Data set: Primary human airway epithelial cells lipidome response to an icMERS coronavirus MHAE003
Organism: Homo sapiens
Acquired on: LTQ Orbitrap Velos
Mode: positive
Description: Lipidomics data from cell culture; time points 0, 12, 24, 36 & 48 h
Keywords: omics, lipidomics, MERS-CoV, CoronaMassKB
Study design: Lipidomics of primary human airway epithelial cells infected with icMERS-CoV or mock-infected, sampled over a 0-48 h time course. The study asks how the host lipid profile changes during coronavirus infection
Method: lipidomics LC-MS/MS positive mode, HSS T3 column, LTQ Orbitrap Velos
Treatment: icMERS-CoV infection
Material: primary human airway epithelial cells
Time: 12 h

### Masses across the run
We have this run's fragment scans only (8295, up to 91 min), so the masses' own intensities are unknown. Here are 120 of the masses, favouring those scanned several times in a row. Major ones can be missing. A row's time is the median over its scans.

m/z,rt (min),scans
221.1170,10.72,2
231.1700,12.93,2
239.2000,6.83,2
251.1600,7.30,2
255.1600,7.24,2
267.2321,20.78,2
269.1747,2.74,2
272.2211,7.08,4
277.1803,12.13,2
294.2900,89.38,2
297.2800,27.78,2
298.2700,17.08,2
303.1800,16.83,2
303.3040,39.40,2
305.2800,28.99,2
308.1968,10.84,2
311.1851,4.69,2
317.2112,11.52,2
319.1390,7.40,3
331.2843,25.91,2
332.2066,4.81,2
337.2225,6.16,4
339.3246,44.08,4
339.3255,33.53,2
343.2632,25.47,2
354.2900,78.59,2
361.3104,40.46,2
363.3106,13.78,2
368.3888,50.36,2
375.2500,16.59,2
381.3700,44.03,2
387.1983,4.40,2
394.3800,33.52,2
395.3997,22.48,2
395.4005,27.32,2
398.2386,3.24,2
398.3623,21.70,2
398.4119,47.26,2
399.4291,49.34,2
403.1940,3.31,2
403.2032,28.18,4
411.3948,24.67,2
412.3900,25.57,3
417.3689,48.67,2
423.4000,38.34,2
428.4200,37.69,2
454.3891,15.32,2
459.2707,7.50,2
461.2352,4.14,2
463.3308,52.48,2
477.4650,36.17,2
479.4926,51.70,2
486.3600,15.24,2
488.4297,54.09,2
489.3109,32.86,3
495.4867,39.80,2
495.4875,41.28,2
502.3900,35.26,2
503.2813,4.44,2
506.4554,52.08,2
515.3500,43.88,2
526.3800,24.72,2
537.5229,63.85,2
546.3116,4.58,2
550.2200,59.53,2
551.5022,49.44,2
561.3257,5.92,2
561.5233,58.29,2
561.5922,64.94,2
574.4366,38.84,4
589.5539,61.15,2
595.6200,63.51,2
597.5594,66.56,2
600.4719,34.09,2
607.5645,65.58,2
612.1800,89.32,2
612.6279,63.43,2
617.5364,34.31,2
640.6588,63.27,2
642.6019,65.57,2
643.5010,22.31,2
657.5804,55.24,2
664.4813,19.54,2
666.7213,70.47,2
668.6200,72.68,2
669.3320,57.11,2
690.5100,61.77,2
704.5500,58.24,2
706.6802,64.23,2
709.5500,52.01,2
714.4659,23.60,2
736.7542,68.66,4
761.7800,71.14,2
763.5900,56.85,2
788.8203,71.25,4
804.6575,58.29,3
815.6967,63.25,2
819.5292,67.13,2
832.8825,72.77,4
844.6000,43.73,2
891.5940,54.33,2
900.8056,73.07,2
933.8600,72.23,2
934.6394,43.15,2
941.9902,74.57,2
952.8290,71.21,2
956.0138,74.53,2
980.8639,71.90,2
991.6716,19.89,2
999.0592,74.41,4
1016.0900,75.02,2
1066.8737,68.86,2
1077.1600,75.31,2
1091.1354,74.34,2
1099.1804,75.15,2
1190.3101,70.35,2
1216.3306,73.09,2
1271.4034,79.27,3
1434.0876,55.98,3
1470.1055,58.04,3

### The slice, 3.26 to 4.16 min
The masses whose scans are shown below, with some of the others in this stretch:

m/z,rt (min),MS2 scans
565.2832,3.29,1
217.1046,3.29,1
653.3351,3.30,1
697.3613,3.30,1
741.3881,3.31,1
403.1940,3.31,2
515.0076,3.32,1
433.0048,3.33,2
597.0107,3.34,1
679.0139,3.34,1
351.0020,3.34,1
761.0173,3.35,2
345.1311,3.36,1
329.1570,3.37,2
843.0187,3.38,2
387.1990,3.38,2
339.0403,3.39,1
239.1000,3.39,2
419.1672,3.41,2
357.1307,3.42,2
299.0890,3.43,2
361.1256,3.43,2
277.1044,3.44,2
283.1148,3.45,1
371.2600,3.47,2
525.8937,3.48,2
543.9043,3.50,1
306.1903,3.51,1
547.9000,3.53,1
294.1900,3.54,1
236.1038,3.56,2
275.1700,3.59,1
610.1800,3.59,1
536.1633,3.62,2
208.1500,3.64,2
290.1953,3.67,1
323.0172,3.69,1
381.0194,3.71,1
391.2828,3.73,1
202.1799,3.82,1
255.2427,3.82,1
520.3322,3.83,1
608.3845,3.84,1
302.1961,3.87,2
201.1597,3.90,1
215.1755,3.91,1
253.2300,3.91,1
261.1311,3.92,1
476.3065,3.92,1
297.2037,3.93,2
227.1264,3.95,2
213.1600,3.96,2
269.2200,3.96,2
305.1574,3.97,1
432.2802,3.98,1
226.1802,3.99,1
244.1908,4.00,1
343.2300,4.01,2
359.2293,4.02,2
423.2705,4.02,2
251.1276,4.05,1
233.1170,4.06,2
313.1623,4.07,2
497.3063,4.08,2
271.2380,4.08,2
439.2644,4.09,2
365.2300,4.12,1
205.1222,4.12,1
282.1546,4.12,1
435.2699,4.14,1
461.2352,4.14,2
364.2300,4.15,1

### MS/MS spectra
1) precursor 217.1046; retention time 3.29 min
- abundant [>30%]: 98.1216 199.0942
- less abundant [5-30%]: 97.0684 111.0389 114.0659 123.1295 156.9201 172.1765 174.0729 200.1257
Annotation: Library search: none. Formula: undetermined. Mass differences fit H2O to 199.0942. Low-mass fragments fit 114.0659 C4H8N3O+.

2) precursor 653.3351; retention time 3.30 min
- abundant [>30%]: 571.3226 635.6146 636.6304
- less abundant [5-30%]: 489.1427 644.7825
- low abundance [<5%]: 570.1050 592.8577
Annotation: Ion formula probably C28H54NaO15+. This ion alone may not settle the call.

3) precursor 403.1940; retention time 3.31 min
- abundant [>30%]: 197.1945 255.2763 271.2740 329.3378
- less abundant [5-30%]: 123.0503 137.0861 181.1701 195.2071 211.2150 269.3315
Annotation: Ion formula probably C17H32NaO9+. This scan alone may not settle the call. Much of the strong signal is not assigned to this ion.

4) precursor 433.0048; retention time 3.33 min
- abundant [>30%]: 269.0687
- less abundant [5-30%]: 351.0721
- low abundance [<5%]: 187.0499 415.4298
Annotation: Likely salt cluster ion: C10H15O10Na6+. This scan alone may not settle the call.

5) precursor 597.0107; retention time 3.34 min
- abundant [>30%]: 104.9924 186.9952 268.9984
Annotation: Likely salt cluster ion: C14H21O14Na8+.

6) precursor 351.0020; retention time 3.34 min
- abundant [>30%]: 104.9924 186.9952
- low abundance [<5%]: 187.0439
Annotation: Likely salt cluster ion: C8H12O8Na5+.

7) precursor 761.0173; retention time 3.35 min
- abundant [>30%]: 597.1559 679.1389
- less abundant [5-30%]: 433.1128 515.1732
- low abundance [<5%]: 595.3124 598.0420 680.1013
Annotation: Likely salt cluster ion: C18H27O18Na10+. This scan alone may not settle the call.

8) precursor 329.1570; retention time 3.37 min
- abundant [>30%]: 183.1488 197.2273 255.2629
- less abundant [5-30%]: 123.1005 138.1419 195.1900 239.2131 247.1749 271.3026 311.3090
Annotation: Ion formula probably C14H26NaO7+. This scan alone may not settle the call. Much of the strong signal is not assigned to this ion.

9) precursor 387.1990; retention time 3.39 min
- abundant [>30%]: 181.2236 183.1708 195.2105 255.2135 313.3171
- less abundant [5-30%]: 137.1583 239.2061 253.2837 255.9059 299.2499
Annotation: Ion formula probably C17H32NaO8+. This scan alone may not settle the call. Much of the strong signal is not assigned to this ion.

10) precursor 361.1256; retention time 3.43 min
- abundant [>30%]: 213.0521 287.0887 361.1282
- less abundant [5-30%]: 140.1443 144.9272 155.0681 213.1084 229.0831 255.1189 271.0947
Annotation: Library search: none. Formula: undetermined. Mass differences fit C5H8O4 to 229.0831. Low-mass fragments fit 140.1443 C9H18N+.

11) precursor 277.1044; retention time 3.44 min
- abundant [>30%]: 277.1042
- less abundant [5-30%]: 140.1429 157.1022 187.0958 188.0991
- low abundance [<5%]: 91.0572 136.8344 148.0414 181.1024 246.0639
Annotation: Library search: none. Formula: undetermined. Mass differences fit CH5N to 246.0639.

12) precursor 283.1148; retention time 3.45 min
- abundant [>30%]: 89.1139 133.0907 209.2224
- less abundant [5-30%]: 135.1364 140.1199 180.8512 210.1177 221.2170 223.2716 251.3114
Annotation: Ion formula probably C12H20NaO6+. This scan alone may not settle the call. Much of the strong signal is not assigned to this ion.

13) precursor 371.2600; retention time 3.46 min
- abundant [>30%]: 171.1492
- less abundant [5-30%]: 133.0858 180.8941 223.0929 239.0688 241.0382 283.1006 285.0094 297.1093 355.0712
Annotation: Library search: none. Formula: undetermined.

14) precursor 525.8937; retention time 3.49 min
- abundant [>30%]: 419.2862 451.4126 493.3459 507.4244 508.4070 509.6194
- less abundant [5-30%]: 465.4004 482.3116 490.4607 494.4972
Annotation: Likely inorganic or metal-containing ion. This scan alone may not settle the call.

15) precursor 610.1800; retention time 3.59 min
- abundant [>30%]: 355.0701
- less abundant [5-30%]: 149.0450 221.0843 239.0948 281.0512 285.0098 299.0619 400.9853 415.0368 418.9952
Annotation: Likely siloxane background ion. This scan alone may not settle the call.

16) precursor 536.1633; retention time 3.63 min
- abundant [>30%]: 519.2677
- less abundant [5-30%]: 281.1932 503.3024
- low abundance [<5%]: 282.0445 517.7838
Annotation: Likely siloxane background ion. This scan alone may not settle the call.

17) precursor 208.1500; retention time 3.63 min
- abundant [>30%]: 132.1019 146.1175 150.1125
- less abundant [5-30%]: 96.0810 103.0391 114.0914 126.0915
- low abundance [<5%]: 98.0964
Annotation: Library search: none. Formula: undetermined.

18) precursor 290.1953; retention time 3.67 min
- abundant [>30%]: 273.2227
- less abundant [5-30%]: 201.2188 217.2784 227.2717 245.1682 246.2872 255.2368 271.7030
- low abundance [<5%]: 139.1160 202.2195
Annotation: Ion formula probably C14H28NO5+. This scan alone may not settle the call. Much of the strong signal is not assigned to this ion.

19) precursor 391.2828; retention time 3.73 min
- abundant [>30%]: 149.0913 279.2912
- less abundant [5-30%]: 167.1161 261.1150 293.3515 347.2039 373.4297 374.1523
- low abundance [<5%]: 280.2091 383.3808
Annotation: Composition C24H39O4+; not identified further. This scan alone may not settle the call. Much of the strong signal is not assigned to this ion.

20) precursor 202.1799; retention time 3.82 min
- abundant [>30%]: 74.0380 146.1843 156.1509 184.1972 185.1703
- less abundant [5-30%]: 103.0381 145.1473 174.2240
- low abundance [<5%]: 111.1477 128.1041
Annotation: Composition C11H24NO2+; not identified further. Much of the strong signal is not assigned to this ion.

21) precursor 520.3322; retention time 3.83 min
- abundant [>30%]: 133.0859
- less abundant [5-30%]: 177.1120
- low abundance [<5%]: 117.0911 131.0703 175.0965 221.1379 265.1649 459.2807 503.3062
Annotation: Likely undecaethylene glycol, OCCOCCOCCOCCOCCOCCOCCOCCOCCOCCOCCO (C22H46O12, [M+NH4]+). Class: Organooxygen compounds.
Peak assignments: 131.0703: C6H11O3+; 133.0859: C6H13O3+ (*CCOCCOCCO); 177.1120: C8H17O4+ (*CCOCCOCCOCCO)
Ranked candidates for C22H46O12 [M+NH4]+: undecaethylene glycol, OCCOCCOCCOCCOCCOCCOCCOCCOCCOCCOCCO: 0.87; none of these: 0.13

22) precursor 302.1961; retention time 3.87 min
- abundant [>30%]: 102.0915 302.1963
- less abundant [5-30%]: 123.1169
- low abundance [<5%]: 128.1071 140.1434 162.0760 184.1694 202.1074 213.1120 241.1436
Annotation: [M+H]+ of C15H27NO5; a weak lead is CC1(C)CC(OC(=O)CCC(=O)O)CC(C)(C)N1CCO or something close to it.
Peak assignments: 102.0915: C5H12NO+; 123.1169: C9H15+; 184.1694: C11H22NO+; 202.1074: C9H16NO4+; 302.1963: C15H28NO5+ precursor
Ranked candidates for C15H27NO5 [M+H]+: CC1(C)CC(OC(=O)CCC(=O)O)CC(C)(C)N1CCO: 0.38; CC1(C)CC(O)CC(C)(C)N1CCOC(=O)CCC(=O)O: 0.05; CCON1C(C)(C)CC(OC(=O)CCC(=O)O)CC1(C)C: 0.04; CC(O)N1C(C)(C)CC(OC(=O)CCC(=O)O)CC1(C)C: 0.03; none of these: 0.50

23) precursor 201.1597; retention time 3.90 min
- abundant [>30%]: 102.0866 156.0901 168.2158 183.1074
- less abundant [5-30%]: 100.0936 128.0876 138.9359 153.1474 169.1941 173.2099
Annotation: Ion formula probably C10H21N2O2+. Much of the strong signal is not assigned to this ion.

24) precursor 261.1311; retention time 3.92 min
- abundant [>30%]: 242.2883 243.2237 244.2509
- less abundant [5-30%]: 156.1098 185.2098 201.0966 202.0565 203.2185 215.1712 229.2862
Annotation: Ion formula probably C10H22NaO6+. This ion alone may not settle the call. Much of the strong signal is not assigned to this ion.

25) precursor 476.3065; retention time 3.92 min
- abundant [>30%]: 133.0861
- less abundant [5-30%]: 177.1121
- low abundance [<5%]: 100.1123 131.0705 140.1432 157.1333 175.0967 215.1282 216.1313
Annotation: Likely decaethylene glycol, OCCOCCOCCOCCOCCOCCOCCOCCOCCOCCO (C20H42O11, [M+NH4]+). Class: Organooxygen compounds.
Peak assignments: 133.0861: C6H13O3+ (*CCOCCOCCO); 177.1121: C8H17O4+ (*CCOCCOCCOCCO)
Ranked candidates for C20H42O11 [M+NH4]+: decaethylene glycol, OCCOCCOCCOCCOCCOCCOCCOCCOCCOCCO: 0.87; none of these: 0.13

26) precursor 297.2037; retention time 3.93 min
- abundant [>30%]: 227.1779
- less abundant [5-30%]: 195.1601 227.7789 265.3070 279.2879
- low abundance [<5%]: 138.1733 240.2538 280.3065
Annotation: Ion formula probably C15H30NaO4+.

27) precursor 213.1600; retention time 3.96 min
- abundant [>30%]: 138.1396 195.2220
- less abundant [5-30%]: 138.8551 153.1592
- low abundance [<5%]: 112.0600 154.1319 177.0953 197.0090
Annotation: [M+H]+ of C11H20N2O2; best candidate, uncertain: Brivaracetam, CCCC1CC(=O)N(C(CC)C(N)=O)C1.
Ranked candidates for C11H20N2O2 [M+H]+: Brivaracetam, CCCC1CC(=O)N(C(CC)C(N)=O)C1: 0.53; none of these: 0.47

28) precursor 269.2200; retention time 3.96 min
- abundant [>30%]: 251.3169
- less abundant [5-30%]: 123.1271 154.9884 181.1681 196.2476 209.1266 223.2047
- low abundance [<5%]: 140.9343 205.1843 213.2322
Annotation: Ion formula probably C15H29N2O2+. This scan alone may not settle the call. Much of the strong signal is not assigned to this ion.

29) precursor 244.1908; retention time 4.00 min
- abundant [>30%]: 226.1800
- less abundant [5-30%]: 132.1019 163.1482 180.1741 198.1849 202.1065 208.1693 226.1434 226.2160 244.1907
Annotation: Ion C13H26NO3+, likely [M+H]+ of C13H25NO3; structure open.
Peak assignments: 132.1019: C6H14NO2+; 163.1482: C12H19+; 180.1741: C12H22N+ loss of CH2O2 + H2O; 198.1849: C12H24NO+ loss of CH2O2; 208.1693: C13H22NO+ loss of 2 H2O; 226.1800: C13H24NO2+ loss of H2O; 244.1907: C13H26NO3+ precursor
Ranked candidates for C13H25NO3 [M+H]+: 13-amino-13-oxotridecanoic acid, NC(=O)CCCCCCCCCCCC(=O)O (in silico): 0.08; N-Undecanoylglycine, CCCCCCCCCCC(=O)NCC(=O)O: 0.05; NCCCC(=O)CCCCCCCCC(=O)O (in silico): 0.04; none of these: 0.83

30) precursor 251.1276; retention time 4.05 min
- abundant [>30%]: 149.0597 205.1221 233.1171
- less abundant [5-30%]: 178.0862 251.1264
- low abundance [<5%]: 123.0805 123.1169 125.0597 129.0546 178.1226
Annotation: Ion C14H19O4+, likely [M+H]+ of C14H18O4; structure open.
Peak assignments: 149.0597: C9H9O2+; 205.1221: C13H17O2+ loss of CH2O2; 233.1171: C14H17O3+ loss of H2O; 251.1264: C14H19O4+ precursor
Ranked candidates for C14H18O4 [M+H]+: 5-(4-ethoxyphenyl)-3-methyl-5-oxopentanoic acid, CCOc1ccc(C(=O)CC(C)CC(=O)O)cc1: 0.22; 6-(4-ethoxyphenyl)-6-oxohexanoic acid, CCOc1ccc(C(=O)CCCCC(=O)O)cc1: 0.17; none of these: 0.61

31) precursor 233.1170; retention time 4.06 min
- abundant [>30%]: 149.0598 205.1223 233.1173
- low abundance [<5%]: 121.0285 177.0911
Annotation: Elutes with scan 30, and the two masses fit one molecule, C14H18O4, as [M+H]+ there and [M+H-H2O]+ here. The ion is then C14H17O3+.
Peak assignments: 121.0285: C7H5O2+; 149.0598: C9H9O2+ loss of C5H8O; 205.1223: C13H17O2+ loss of CO; 233.1173: C14H17O3+ precursor

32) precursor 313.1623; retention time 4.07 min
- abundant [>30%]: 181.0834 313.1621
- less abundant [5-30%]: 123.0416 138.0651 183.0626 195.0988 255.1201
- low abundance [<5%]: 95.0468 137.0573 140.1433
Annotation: Ion C14H26NaO6+, likely [M+Na]+ of C14H26O6; structure open.
Peak assignments: 123.0416: C5H8NaO2+; 137.0573: C6H10NaO2+; 181.0834: C8H14NaO3+; 183.0626: C7H12NaO4+; 195.0988: C9H16NaO3+; 255.1201: C11H20NaO5+ loss of C3H6O; 313.1621: C14H26NaO6+ precursor

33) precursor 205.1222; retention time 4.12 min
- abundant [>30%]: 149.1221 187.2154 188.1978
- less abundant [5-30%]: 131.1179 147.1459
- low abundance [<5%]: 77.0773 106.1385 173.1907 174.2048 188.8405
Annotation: Ion formula probably C13H17O2+. This scan alone may not settle the call. Much of the strong signal is not assigned to this ion.

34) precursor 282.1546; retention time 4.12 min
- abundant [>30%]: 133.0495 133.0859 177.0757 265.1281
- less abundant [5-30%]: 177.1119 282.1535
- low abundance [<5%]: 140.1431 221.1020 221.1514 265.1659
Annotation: [M+NH4]+ of C11H20O7; best candidate, uncertain: 1,3,6,9,12,15-hexaoxacycloheptadecan-2-one, O=C1OCCOCCOCCOCCOCCO1. Class: Organic carbonic acids and derivatives.
Peak assignments: 133.0495: C5H9O4+; 133.0859: C6H13O3+; 177.0757: C7H13O5+; 177.1119: C8H17O4+; 265.1281: C11H21O7+ loss of NH3; 282.1535: C11H24NO7+ precursor
Ranked candidates for C11H20O7 [M+NH4]+: 1,3,6,9,12,15-hexaoxacycloheptadecan-2-one, O=C1OCCOCCOCCOCCOCCO1: 0.69; 1,3,6,9,12,15-hexaoxacycloheptadecan-4-one, O=C1COCCOCCOCCOCCOCO1: 0.03; none of these: 0.28

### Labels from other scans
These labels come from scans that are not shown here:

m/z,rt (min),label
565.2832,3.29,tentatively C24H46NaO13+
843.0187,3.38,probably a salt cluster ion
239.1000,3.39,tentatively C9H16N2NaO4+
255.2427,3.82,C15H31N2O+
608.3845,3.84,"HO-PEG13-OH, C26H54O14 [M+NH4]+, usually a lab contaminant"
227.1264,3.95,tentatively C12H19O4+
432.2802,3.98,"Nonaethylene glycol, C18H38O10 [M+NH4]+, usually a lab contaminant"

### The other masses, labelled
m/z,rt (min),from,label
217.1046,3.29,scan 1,unknown
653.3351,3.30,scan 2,tentatively C28H54NaO15+
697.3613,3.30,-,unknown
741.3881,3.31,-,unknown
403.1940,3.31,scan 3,tentatively C17H32NaO9+ (the spectrum may be mixed)
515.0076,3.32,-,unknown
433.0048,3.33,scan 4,probably a salt cluster ion
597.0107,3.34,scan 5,probably a salt cluster ion
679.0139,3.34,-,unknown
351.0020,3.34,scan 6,probably a salt cluster ion
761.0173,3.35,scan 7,probably a salt cluster ion
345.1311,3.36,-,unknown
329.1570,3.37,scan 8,tentatively C14H26NaO7+ (the spectrum may be mixed)
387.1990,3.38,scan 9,tentatively C17H32NaO8+ (the spectrum may be mixed)
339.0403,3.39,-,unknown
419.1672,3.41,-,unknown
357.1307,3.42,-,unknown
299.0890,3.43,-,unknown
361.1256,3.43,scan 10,unknown
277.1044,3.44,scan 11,unknown
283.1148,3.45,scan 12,tentatively C12H20NaO6+ (the spectrum may be mixed)
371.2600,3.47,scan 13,unknown
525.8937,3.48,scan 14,probably an inorganic or metal-containing ion
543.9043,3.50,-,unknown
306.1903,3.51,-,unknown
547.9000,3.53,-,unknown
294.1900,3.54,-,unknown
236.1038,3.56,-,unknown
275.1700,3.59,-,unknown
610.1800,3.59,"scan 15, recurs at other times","probably a siloxane background ion (perhaps background, or a peak's tail)"
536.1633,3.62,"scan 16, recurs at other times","probably a siloxane background ion (perhaps background, or a peak's tail)"
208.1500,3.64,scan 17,unknown
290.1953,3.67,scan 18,tentatively C14H28NO5+ (the spectrum may be mixed)
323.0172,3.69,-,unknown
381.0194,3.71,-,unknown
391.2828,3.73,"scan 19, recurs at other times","probably C24H39O4+ (the spectrum may be mixed) (perhaps background, or a peak's tail)"
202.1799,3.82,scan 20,probably C11H24NO2+ (the spectrum may be mixed)
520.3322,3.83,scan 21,"likely undecaethylene glycol, C22H46O12 [M+NH4]+, usually a lab contaminant"
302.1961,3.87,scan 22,"tentatively CC1(C)CC(OC(=O)CCC(=O)O)CC(C)(C)N1CCO or an isomer, C15H27NO5 [M+H]+, usually a lab contaminant"
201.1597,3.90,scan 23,tentatively C10H21N2O2+ (the spectrum may be mixed)
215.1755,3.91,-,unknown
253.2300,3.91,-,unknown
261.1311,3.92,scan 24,tentatively C10H22NaO6+ (the spectrum may be mixed)
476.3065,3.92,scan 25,"likely decaethylene glycol, C20H42O11 [M+NH4]+, usually a lab contaminant"
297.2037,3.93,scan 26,tentatively C15H30NaO4+
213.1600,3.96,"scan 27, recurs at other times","tentatively Brivaracetam, C11H20N2O2 [M+H]+ (perhaps background, or a peak's tail)"
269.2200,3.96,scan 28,tentatively C15H29N2O2+ (the spectrum may be mixed)
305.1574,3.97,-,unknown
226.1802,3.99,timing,probably [M+H-H2O]+ of the molecule that gives 244.1908 (C13H25NO3)
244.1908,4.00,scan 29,probably C13H25NO3 [M+H]+
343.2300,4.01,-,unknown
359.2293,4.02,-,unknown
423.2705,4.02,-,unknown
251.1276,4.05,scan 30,probably C14H18O4 [M+H]+
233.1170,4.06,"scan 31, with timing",probably [M+H-H2O]+ of the molecule that gives 251.1276 (C14H18O4)
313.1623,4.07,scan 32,probably C14H26O6 [M+Na]+
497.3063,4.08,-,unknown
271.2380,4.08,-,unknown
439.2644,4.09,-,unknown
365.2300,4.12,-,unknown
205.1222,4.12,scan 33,tentatively C13H17O2+ (the spectrum may be mixed)
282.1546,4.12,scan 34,"tentatively 1,3,6,9,12,15-hexaoxacycloheptadecan-2-one, C11H20O7 [M+NH4]+, usually a lab contaminant"
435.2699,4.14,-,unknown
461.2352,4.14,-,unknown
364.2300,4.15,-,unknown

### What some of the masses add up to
- At 4.00 min, 2 masses probably come from one molecule, C13H25NO3: 244.1908 [M+H]+ and 226.1802 [M+H-H2O]+.
- At 4.05 min, 2 masses probably come from one molecule, C14H18O4: 251.1276 [M+H]+ and 233.1170 [M+H-H2O]+.